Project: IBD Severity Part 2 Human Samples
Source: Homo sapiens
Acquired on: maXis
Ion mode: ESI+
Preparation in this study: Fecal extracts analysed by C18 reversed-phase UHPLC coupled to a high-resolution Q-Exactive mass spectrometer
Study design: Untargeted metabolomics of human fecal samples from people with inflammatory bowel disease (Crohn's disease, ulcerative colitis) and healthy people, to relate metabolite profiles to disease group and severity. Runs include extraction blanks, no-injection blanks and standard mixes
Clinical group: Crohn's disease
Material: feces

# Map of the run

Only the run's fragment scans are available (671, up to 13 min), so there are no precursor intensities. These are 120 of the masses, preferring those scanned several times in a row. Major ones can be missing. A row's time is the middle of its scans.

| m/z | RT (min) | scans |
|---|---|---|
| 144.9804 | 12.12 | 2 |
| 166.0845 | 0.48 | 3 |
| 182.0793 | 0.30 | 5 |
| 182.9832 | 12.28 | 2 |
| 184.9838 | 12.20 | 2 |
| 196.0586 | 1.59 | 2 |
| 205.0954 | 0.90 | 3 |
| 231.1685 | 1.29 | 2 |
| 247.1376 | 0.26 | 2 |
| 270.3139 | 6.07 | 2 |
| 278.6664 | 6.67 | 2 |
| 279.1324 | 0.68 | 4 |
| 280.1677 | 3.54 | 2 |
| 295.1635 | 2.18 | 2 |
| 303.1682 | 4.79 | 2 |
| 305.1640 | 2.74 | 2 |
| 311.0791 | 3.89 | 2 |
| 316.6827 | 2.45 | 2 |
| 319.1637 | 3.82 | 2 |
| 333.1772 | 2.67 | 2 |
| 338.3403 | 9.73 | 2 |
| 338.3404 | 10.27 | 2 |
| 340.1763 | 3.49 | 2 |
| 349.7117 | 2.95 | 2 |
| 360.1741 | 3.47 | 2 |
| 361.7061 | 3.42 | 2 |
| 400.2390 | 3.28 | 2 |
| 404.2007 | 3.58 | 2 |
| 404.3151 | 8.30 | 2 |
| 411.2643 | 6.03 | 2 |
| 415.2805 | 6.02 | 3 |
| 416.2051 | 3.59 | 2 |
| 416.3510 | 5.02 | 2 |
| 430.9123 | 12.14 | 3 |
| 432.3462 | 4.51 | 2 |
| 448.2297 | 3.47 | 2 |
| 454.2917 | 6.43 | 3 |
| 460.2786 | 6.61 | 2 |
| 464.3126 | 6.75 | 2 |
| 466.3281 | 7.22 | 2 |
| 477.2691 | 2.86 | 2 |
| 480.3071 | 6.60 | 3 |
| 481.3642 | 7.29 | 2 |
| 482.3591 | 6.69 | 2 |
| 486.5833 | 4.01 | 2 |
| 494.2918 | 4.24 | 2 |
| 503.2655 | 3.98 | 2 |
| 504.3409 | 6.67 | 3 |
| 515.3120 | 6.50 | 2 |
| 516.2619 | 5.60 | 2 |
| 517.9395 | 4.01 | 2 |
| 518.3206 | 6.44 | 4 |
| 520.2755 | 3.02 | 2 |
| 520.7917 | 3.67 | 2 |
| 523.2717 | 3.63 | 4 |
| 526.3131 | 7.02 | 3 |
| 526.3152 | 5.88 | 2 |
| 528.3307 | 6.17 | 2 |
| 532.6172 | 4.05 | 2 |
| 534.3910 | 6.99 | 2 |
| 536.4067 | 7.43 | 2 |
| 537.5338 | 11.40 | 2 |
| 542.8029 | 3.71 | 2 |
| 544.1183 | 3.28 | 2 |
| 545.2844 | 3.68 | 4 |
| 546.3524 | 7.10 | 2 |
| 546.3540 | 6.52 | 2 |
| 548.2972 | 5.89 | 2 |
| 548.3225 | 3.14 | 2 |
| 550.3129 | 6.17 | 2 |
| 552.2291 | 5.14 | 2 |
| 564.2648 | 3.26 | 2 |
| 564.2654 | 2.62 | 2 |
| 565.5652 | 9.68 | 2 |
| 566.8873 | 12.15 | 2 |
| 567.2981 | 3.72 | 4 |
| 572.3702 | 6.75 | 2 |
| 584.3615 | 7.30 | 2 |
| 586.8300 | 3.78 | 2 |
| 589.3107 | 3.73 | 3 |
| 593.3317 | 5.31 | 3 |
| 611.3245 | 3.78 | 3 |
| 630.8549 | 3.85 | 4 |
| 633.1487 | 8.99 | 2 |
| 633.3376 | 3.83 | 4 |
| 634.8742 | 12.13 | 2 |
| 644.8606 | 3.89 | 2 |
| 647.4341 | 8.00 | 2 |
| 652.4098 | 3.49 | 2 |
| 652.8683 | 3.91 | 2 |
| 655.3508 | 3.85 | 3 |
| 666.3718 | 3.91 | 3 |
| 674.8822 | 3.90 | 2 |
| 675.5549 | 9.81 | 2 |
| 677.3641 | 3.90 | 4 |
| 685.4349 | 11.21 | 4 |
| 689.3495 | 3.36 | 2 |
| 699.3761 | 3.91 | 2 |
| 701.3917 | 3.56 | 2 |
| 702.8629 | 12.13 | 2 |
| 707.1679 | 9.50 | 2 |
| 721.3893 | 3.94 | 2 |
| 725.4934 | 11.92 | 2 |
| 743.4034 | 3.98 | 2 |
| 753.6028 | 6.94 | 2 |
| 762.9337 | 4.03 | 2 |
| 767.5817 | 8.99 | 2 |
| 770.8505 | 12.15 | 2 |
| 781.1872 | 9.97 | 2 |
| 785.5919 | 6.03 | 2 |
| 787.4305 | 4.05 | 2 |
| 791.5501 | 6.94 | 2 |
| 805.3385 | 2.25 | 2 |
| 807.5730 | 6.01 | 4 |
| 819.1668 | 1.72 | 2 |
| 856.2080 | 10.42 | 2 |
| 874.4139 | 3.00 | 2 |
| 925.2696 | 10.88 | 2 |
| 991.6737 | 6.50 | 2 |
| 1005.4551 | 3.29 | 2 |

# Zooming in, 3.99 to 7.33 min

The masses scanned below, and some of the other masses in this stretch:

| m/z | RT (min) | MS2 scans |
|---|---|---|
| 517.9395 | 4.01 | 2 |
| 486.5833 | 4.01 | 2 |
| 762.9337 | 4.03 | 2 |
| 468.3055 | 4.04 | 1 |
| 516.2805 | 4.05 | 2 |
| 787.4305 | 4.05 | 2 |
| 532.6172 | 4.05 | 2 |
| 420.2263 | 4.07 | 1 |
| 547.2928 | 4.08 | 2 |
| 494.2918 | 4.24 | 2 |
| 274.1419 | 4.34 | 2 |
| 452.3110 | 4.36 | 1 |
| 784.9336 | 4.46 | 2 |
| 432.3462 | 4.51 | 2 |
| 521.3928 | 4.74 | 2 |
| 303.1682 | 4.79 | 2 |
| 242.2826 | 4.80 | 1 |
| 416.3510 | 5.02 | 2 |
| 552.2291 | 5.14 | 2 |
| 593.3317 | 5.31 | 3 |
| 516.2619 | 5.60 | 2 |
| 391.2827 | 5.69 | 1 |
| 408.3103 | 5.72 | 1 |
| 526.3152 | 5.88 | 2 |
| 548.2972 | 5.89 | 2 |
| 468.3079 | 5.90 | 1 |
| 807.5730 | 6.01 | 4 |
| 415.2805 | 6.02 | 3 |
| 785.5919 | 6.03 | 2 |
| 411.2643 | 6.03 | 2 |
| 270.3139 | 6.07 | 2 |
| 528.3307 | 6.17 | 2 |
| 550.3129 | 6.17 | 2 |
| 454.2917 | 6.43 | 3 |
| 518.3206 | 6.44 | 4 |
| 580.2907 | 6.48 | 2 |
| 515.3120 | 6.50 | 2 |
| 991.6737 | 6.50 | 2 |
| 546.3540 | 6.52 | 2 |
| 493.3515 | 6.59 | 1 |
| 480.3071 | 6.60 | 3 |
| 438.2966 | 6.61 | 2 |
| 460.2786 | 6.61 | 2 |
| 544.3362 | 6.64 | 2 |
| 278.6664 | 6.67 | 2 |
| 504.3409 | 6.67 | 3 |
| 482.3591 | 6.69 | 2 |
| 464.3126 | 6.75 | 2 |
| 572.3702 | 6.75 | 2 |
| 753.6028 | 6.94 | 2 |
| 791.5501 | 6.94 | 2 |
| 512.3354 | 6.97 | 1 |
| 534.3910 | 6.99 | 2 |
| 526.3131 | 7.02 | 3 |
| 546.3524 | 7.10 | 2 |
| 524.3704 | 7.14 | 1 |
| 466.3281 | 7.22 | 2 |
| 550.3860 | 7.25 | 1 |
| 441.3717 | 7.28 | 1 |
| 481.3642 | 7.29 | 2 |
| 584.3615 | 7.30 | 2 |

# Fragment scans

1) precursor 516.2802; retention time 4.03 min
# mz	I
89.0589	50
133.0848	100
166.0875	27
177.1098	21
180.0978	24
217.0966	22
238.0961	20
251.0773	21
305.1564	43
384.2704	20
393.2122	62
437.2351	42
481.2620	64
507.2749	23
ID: Small ions: 89.0589 C4H9O2+. Commonly read as 89.0589 (polyethylene glycol unit), though other structures fit.

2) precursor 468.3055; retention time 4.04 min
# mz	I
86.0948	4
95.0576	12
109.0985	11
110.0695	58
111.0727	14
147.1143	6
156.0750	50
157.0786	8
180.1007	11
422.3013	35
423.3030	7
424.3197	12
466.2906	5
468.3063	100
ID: Tentative composition C24H42N3O6+. Class: Carboxylic acids and derivatives.
Chance of each structure for C24H41N3O6 [M+H]+: CCCCCCCCC1OOC(CCCCCCCC(=O)NC(Cc2cnc[nH]2)C(=O)O)O1 (in silico) 11%; not listed 89%
Peak formulas, by exact mass: 86.0948 C5H12N+; 110.0695 C5H8N3+; 147.1143 C11H15+; 156.0750 C6H10N3O2+; 180.1007 C10H14NO2+; 468.3063 precursor

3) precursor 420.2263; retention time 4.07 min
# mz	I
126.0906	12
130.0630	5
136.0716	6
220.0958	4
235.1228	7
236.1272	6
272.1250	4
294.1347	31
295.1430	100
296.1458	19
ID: Tentative composition C25H30N3O3+.
Peak formulas, by exact mass: 126.0906 C7H12NO+; 130.0630 C9H8N+; 220.0958 C12H14NO3+; 236.1272 C13H18NO3+; 272.1250 C16H18NO3+; 294.1347 C18H18N2O2+•

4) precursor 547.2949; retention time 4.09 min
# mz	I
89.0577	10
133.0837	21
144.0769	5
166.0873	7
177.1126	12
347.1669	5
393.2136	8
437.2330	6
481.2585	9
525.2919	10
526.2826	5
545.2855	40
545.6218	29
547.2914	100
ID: Small ions: 89.0577 C4H9O2+. Commonly read as 89.0577 (polyethylene glycol unit), though other structures fit.

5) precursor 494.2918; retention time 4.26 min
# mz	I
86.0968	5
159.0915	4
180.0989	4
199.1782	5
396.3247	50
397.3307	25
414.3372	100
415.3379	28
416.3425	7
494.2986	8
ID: Ion C27H44NO5S+, likely [M+H]+ of C27H43NO5S; structure open.

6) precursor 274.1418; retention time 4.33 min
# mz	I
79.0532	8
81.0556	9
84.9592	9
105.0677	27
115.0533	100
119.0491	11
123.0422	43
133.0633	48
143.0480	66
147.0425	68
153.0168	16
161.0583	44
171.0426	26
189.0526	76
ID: Ion formula C16H20NO3+; adduct and structure open.
Peak formulas, by exact mass: 79.0532 C6H7+; 105.0677 C8H9+; 115.0533 C9H7+; 119.0491 C8H7O+; 123.0422 C7H7O2+; 133.0633 C9H9O+; 143.0480 C10H7O+; 147.0425 C9H7O2+; 161.0583 C10H9O2+; 171.0426 C11H7O2+; 189.0526 C11H9O3+

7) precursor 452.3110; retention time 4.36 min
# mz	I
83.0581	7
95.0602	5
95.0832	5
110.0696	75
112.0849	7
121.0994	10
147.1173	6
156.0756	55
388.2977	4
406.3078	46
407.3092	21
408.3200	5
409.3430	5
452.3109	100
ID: Ion C24H42N3O5+, likely [M+H]+ of C24H41N3O5; structure open. Class: Carboxylic acids and derivatives.
Chance of each structure for C24H41N3O5 [M+H]+: O=C(O)CCCCCCCCCCCCCCCCC(=O)NC(Cc1cnc[nH]1)C(=O)O (in silico) 12%; O=C(CCCCCCCC1OC1CCCCCCCCO)NC(Cc1cnc[nH]1)C(=O)O (in silico) 4%; not listed 84%
Peak formulas, by exact mass: 95.0602 C5H7N2+; 110.0696 C5H8N3+; 112.0849 C5H10N3+; 121.0994 C9H13+; 156.0756 C6H10N3O2+; 408.3200 C23H42N3O3+; 452.3109 precursor

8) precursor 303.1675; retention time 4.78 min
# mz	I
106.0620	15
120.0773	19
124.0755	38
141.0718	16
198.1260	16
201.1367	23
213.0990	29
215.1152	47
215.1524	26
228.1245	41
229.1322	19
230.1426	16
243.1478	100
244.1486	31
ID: Tentatively CCC1=C(C)C(=O)NC1=Cc1[nH]c(C)c(CCC(=O)O)c1C or a related isomer (C17H22N2O3, [M+H]+).
Chance of each structure for C17H22N2O3 [M+H]+: CCC1=C(C)C(=O)NC1=Cc1[nH]c(C)c(CCC(=O)O)c1C 19%; CCC1=C(CC)C(=Cc2[nH]cc(CCC(=O)O)c2C)NC1=O 4%; CCC1=C(C)C(=O)NC1=Cc1cc(C)c(CCCC(=O)O)[nH]1 3%; not listed 74%
Peak formulas, by exact mass: 124.0755 C7H10NO+; 198.1260 C14H16N+; 201.1367 C13H17N2+; 213.0990 C13H13N2O+; 215.1152 C13H15N2O+; 215.1524 C14H19N2+; 228.1245 C14H16N2O+•; 229.1322 C14H17N2O+; 243.1478 C15H19N2O+

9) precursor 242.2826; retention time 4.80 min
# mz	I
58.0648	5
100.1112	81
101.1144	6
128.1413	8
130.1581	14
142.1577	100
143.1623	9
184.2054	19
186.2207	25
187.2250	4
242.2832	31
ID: C16H36N, seen as [M]+; assigned to Tetrabutylammonium, CCCC[N+](CCCC)(CCCC)CCCC. Class: Organonitrogen compounds.
Chance of each structure for C16H36N [M]+: Tetrabutylammonium, CCCC[N+](CCCC)(CCCC)CCCC 96%; not listed 4%
Peak formulas, by exact mass: 58.0648 C3H8N+; 100.1112 C6H14N+; 128.1413 C8H18N+; 130.1581 C8H20N+; 142.1577 C9H20N+; 184.2054 C12H26N+; 186.2207 C12H28N+; 242.2832 precursor

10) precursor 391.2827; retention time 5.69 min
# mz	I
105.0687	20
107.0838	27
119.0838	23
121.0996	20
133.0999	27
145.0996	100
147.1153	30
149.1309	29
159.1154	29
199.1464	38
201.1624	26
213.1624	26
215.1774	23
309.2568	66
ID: [M+H]+ of 12-Ketolithocholic acid (C24H38O4); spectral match. CC(CCC(=O)O)C1CCC2C3CCC4CC(O)CCC4(C)C3CC(=O)C12C. (Steroids and steroid derivatives).
Peak formulas, by exact mass: 105.0687 C8H9+; 107.0838 C8H11+; 119.0838 C9H11+; 121.0996 C9H13+; 133.0999 C10H13+; 145.0996 C11H13+; 147.1153 C11H15+; 149.1309 C11H17+; 159.1154 C12H15+; 199.1464 C15H19+; 201.1624 C15H21+; 213.1624 C16H21+; 215.1774 C16H23+; 309.2568 C23H33+

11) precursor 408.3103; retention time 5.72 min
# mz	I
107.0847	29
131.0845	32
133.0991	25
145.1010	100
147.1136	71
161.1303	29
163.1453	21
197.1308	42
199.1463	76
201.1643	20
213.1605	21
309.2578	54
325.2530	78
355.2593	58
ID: Comes out with scan 10, and together they fit one molecule, C24H38O4, as [M+H]+ there and [M+NH4]+ here. That would make the ion C24H42NO4+.
Chance of each structure for C24H38O4 [M+NH4]+: 3a,7k-chenodeoxy-cholic-acid, CC(CCC(=O)O)C1CCC2C3C(=O)CC4CC(O)CCC4(C)C3CCC12C 11%; 12-Ketolithocholic acid, CC(CCC(=O)O)C1CCC2C3CCC4CC(O)CCC4(C)C3CC(=O)C12C 8%; Apocholic acid, CC(CCC(=O)O)C1CCC2=C3CCC4CC(O)CCC4(C)C3CC(O)C21C 6%; not listed 75%
Peak formulas, by exact mass: 107.0847 C8H11+; 131.0845 C10H11+; 133.0991 C10H13+; 145.1010 C11H13+; 161.1303 C12H17+; 163.1453 C12H19+; 197.1308 C15H17+; 199.1463 C15H19+; 213.1605 C16H21+; 355.2593 C24H35O2+

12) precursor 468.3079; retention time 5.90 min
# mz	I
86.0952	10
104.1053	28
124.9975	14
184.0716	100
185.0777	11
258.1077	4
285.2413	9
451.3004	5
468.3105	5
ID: Lipid: LPC 14:0 (C22H46NO7P, [M+H]+). Branching and the place of the chain on the backbone are not determined.
Peak formulas, by exact mass: 86.0952 C5H12N+; 104.1053 C5H14NO+; 124.9975 C2H6O4P+; 184.0716 C5H15NO4P+; 258.1077 C8H21NO6P+; 285.2413 C17H33O3+

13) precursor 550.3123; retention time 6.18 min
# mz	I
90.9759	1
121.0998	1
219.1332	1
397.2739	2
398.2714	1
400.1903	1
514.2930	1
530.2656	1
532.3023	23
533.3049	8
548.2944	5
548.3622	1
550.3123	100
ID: Ion C31H45NNaO6+, likely [M+Na]+ of C31H45NO6; structure open.
Chance of each structure for C31H45NO6 [M+Na]+: CC(CCC(=O)Nc1ccc(O)c(C(=O)O)c1)C1CCC2C3CCC4CC(O)CCC4(C)C3CC(O)C12C (in silico) 14%; not listed 86%
Peak formulas, by exact mass: 121.0998 C9H13+; 219.1332 C12H20NaO2+; 532.3023 C31H43NNaO5+; 550.3123 precursor

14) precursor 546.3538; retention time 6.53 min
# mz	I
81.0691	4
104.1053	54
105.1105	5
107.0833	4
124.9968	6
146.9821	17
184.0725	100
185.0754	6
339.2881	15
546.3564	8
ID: Likely the lipid LPC 20:3 (C28H52NO7P, [M+H]+).
Peak formulas, by exact mass: 81.0691 C6H9+; 104.1053 C5H14NO+; 107.0833 C8H11+; 146.9821 C4H4O4P+; 339.2881 C21H39O3+; 546.3564 precursor

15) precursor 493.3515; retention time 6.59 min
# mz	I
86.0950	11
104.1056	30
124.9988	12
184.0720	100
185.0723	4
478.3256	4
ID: Small ions: 104.1056 C5H14NO+, 86.0950 C5H12N+. Commonly read as 104.1056 (choline), though other structures fit.

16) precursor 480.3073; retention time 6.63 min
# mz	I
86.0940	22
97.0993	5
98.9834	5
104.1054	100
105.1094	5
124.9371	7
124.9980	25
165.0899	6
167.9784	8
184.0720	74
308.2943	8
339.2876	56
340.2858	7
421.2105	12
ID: Ion formula C23H47NO7P+; adduct and structure open.
Peak formulas, by exact mass: 97.0993 C7H13+; 98.9834 H4O4P+; 104.1054 C5H14NO+; 124.9980 C2H6O4P+; 165.0899 C10H13O2+; 184.0720 C5H15NO4P+; 339.2876 C21H39O3+

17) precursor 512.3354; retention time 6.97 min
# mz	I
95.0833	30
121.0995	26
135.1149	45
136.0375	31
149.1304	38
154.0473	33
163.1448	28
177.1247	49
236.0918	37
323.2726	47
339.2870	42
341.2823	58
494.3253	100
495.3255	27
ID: Ion C31H46NO5+, likely [M+H]+ of C31H45NO5; structure open. Class: Steroids and steroid derivatives.
Chance of each structure for C31H45NO5 [M+H]+: CC(CCC(=O)Nc1ccc(O)c(C(=O)O)c1)C1CCC2C3CCC4CC(O)CCC4(C)C3CCC12C (in silico) 20%; CC(CCC(=O)Nc1ccc(O)c(C(=O)O)c1)C1CCC2C3C(O)CC4CCCCC4(C)C3CCC12C 5%; not listed 75%
Peak formulas, by exact mass: 121.0995 C9H13+; 135.1149 C10H15+; 136.0375 C7H6NO2+; 149.1304 C11H17+; 154.0473 C7H8NO3+; 177.1247 C12H17O+; 323.2726 C24H35+; 339.2870 C21H39O3+; 341.2823 C24H37O+; 494.3253 C31H44NO4+; 495.3255 C31H45NO4+•

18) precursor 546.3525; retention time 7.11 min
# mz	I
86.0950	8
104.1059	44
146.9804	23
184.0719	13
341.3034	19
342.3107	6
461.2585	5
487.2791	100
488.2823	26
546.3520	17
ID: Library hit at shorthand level: LPC 18:0 | C26H54NO7P | [M+Na]+. Class: lysophosphatidylcholine.
Peak formulas, by exact mass: 86.0950 C5H12N+; 104.1059 C5H14NO+; 146.9804 C2H5NaO4P+; 341.3034 C21H41O3+; 546.3520 precursor

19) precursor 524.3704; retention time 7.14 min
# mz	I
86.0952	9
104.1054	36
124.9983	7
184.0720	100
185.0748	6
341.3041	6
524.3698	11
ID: Appears at about the same time as scan 18, and together they fit one molecule, C26H54NO7P, as [M+Na]+ there and [M+H]+ here. lysophosphatidylcholine; LPC 18:0; C26H54NO7P; [M+H]+. Branching and the place of the chain on the backbone are not determined.
Peak formulas, by exact mass: 86.0952 C5H12N+; 104.1054 C5H14NO+; 124.9983 C2H6O4P+; 184.0720 C5H15NO4P+; 524.3698 precursor

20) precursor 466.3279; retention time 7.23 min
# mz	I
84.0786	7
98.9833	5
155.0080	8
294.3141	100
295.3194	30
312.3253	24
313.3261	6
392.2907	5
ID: Ion C23H49NO6P+, likely [M+H]+ of C23H48NO6P; structure open. Class: Glycerophospholipids.
Chance of each structure for C23H48NO6P [M+H]+: CCCCCCCCC=CCCCCCCCCNCCOP(=O)(O)OCC(O)CO (in silico) 9%; not listed 91%
Peak formulas, by exact mass: 98.9833 H4O4P+; 155.0080 C3H8O5P+; 294.3141 C20H40N+; 312.3253 C20H42NO+; 392.2907 C20H43NO4P+

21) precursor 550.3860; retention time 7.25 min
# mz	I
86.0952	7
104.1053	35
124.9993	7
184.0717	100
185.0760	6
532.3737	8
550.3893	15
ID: Lipid: LPC 20:1 (C28H56NO7P, [M+H]+). Double-bond position and branching are not determined.
Peak formulas, by exact mass: 86.0952 C5H12N+; 104.1053 C5H14NO+; 124.9993 C2H6O4P+; 184.0717 C5H15NO4P+; 532.3737 C28H55NO6P+

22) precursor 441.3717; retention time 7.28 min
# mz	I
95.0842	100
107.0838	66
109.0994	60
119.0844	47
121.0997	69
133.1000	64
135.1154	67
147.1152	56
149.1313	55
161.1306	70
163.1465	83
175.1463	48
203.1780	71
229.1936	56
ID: Soyaspongenol C, C30H48O2, [M+H]+, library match (level 2). SMILES CC1(C)C=CC2(C)CCC3(C)C(=CCC4C5(C)CCC(O)C(C)(CO)C5CCC43C)C2C1.
Peak formulas, by exact mass: 95.0842 C7H11+; 107.0838 C8H11+; 109.0994 C8H13+; 119.0844 C9H11+; 121.0997 C9H13+; 133.1000 C10H13+; 135.1154 C10H15+; 147.1152 C11H15+; 149.1313 C11H17+; 161.1306 C12H17+; 163.1465 C12H19+; 175.1463 C13H19+; 203.1780 C15H23+; 229.1936 C17H25+

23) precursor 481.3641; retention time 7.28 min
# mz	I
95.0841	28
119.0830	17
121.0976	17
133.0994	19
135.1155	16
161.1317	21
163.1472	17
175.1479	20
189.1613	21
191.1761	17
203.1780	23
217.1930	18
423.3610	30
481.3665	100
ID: Precursor ion composition C32H49O3+; no structure assigned.
Peak formulas, by exact mass: 95.0841 C7H11+; 133.0994 C10H13+; 135.1155 C10H15+; 161.1317 C12H17+; 163.1472 C12H19+; 189.1613 C14H21+; 191.1761 C14H23+; 203.1780 C15H23+; 217.1930 C16H25+; 423.3610 C30H47O+; 481.3665 precursor

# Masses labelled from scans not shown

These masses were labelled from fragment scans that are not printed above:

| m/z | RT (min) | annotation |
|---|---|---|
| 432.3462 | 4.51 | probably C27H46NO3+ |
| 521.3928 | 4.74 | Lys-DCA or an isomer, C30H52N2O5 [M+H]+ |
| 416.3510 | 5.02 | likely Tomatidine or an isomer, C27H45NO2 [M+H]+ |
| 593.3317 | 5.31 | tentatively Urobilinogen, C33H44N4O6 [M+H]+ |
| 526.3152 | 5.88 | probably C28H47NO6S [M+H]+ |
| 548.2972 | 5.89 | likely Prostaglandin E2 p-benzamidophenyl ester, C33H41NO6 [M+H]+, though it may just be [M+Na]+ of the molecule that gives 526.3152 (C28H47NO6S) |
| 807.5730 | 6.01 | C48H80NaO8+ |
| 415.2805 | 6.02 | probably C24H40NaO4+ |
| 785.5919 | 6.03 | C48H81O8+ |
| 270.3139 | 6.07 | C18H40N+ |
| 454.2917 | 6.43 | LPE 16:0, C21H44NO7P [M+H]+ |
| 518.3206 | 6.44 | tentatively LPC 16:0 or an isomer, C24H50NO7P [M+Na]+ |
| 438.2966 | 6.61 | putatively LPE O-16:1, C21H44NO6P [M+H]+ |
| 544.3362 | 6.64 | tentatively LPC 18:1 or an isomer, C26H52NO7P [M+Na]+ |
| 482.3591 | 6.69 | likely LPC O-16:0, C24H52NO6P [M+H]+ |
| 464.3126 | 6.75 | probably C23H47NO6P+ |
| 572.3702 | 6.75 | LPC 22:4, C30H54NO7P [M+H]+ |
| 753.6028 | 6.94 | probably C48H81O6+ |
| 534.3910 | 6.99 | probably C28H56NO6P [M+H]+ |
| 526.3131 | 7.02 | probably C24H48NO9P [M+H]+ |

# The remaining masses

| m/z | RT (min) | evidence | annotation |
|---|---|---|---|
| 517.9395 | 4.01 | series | probably an ethoxylated polymer, in a series 44.026 Da apart in neutral mass |
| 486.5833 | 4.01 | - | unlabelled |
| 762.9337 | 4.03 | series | probably an ethoxylated polymer, in a series 44.026 Da apart in neutral mass |
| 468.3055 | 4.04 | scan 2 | tentatively C24H42N3O6+ |
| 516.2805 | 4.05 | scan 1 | unlabelled |
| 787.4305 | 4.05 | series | probably an ethoxylated polymer, in a series 44.026 Da apart in neutral mass |
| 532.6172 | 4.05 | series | probably an ethoxylated polymer, in a series 44.026 Da apart in neutral mass |
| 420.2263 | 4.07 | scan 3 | tentatively C25H30N3O3+ |
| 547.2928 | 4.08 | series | probably an ethoxylated polymer, in a series 44.026 Da apart in neutral mass |
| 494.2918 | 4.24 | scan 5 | probably C27H43NO5S [M+H]+ |
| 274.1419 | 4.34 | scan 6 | C16H20NO3+ |
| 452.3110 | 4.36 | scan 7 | probably C24H41N3O5 [M+H]+ |
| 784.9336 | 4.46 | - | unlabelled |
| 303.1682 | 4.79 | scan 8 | tentatively CCC1=C(C)C(=O)NC1=Cc1[nH]c(C)c(CCC(=O)O)c1C or an isomer, C17H22N2O3 [M+H]+ |
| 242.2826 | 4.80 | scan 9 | Tetrabutylammonium, C16H36N [M]+, usually a lab contaminant |
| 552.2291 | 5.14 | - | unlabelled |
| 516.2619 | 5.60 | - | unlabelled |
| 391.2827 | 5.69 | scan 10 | putatively 12-Ketolithocholic acid, C24H38O4 [M+H]+ |
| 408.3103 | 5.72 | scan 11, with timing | probably [M+NH4]+ of the molecule that gives 391.2827 (putatively 12-Ketolithocholic acid) |
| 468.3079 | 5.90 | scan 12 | LPC 14:0, C22H46NO7P [M+H]+ |
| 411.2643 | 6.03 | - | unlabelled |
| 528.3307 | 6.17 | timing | probably [M+H]+ of the molecule that gives 550.3129 (C31H45NO6) |
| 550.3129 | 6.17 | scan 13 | probably C31H45NO6 [M+Na]+ |
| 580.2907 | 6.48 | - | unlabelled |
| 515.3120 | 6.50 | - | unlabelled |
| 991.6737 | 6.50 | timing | probably [2M+H]+ of the molecule that gives 518.3206 (tentatively LPC 16:0 or an isomer) |
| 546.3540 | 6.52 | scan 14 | likely LPC 20:3, C28H52NO7P [M+H]+ |
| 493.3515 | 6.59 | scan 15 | unlabelled |
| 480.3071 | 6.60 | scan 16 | C23H47NO7P+ |
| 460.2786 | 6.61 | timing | probably [M+Na]+ of the molecule that gives 438.2966 (putatively LPE O-16:1) |
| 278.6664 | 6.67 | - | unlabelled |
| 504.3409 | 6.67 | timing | probably [M+Na]+ of the molecule that gives 482.3591 (likely LPC O-16:0) |
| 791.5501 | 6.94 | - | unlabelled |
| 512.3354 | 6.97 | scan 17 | probably C31H45NO5 [M+H]+ |
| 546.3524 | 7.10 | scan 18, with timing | probably [M+Na]+ of the molecule that gives 524.3704 (LPC 18:0) |
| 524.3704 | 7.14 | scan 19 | LPC 18:0, C26H54NO7P [M+H]+ |
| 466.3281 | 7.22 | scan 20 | probably C23H48NO6P [M+H]+ |
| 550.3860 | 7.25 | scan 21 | LPC 20:1, C28H56NO7P [M+H]+ |
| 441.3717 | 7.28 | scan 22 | putatively Soyaspongenol C, C30H48O2 [M+H]+ |
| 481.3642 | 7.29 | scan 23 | C32H49O3+ |
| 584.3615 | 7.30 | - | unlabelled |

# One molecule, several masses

- At 5.69 min, 2 masses probably come from one molecule, putatively 12-Ketolithocholic acid (C24H38O4): 391.2827 [M+H]+ and 408.3103 [M+NH4]+.
- At 6.17 min, 2 masses probably come from one molecule, C31H45NO6: 550.3129 [M+Na]+ and 528.3307 [M+H]+.
- At 6.44 min, 2 masses probably come from one molecule, tentatively LPC 16:0 or an isomer (C24H50NO7P): 518.3206 [M+Na]+ and 991.6737 [2M+H]+.
- At 6.61 min, 2 masses probably come from one molecule, putatively LPE O-16:1 (C21H44NO6P): 438.2966 [M+H]+ and 460.2786 [M+Na]+.
- At 6.69 min, 2 masses probably come from one molecule, likely LPC O-16:0 (C24H52NO6P): 482.3591 [M+H]+ and 504.3409 [M+Na]+.
- At 7.14 min, 2 masses probably come from one molecule, LPC 18:0 (C26H54NO7P): 524.3704 [M+H]+ and 546.3524 [M+Na]+.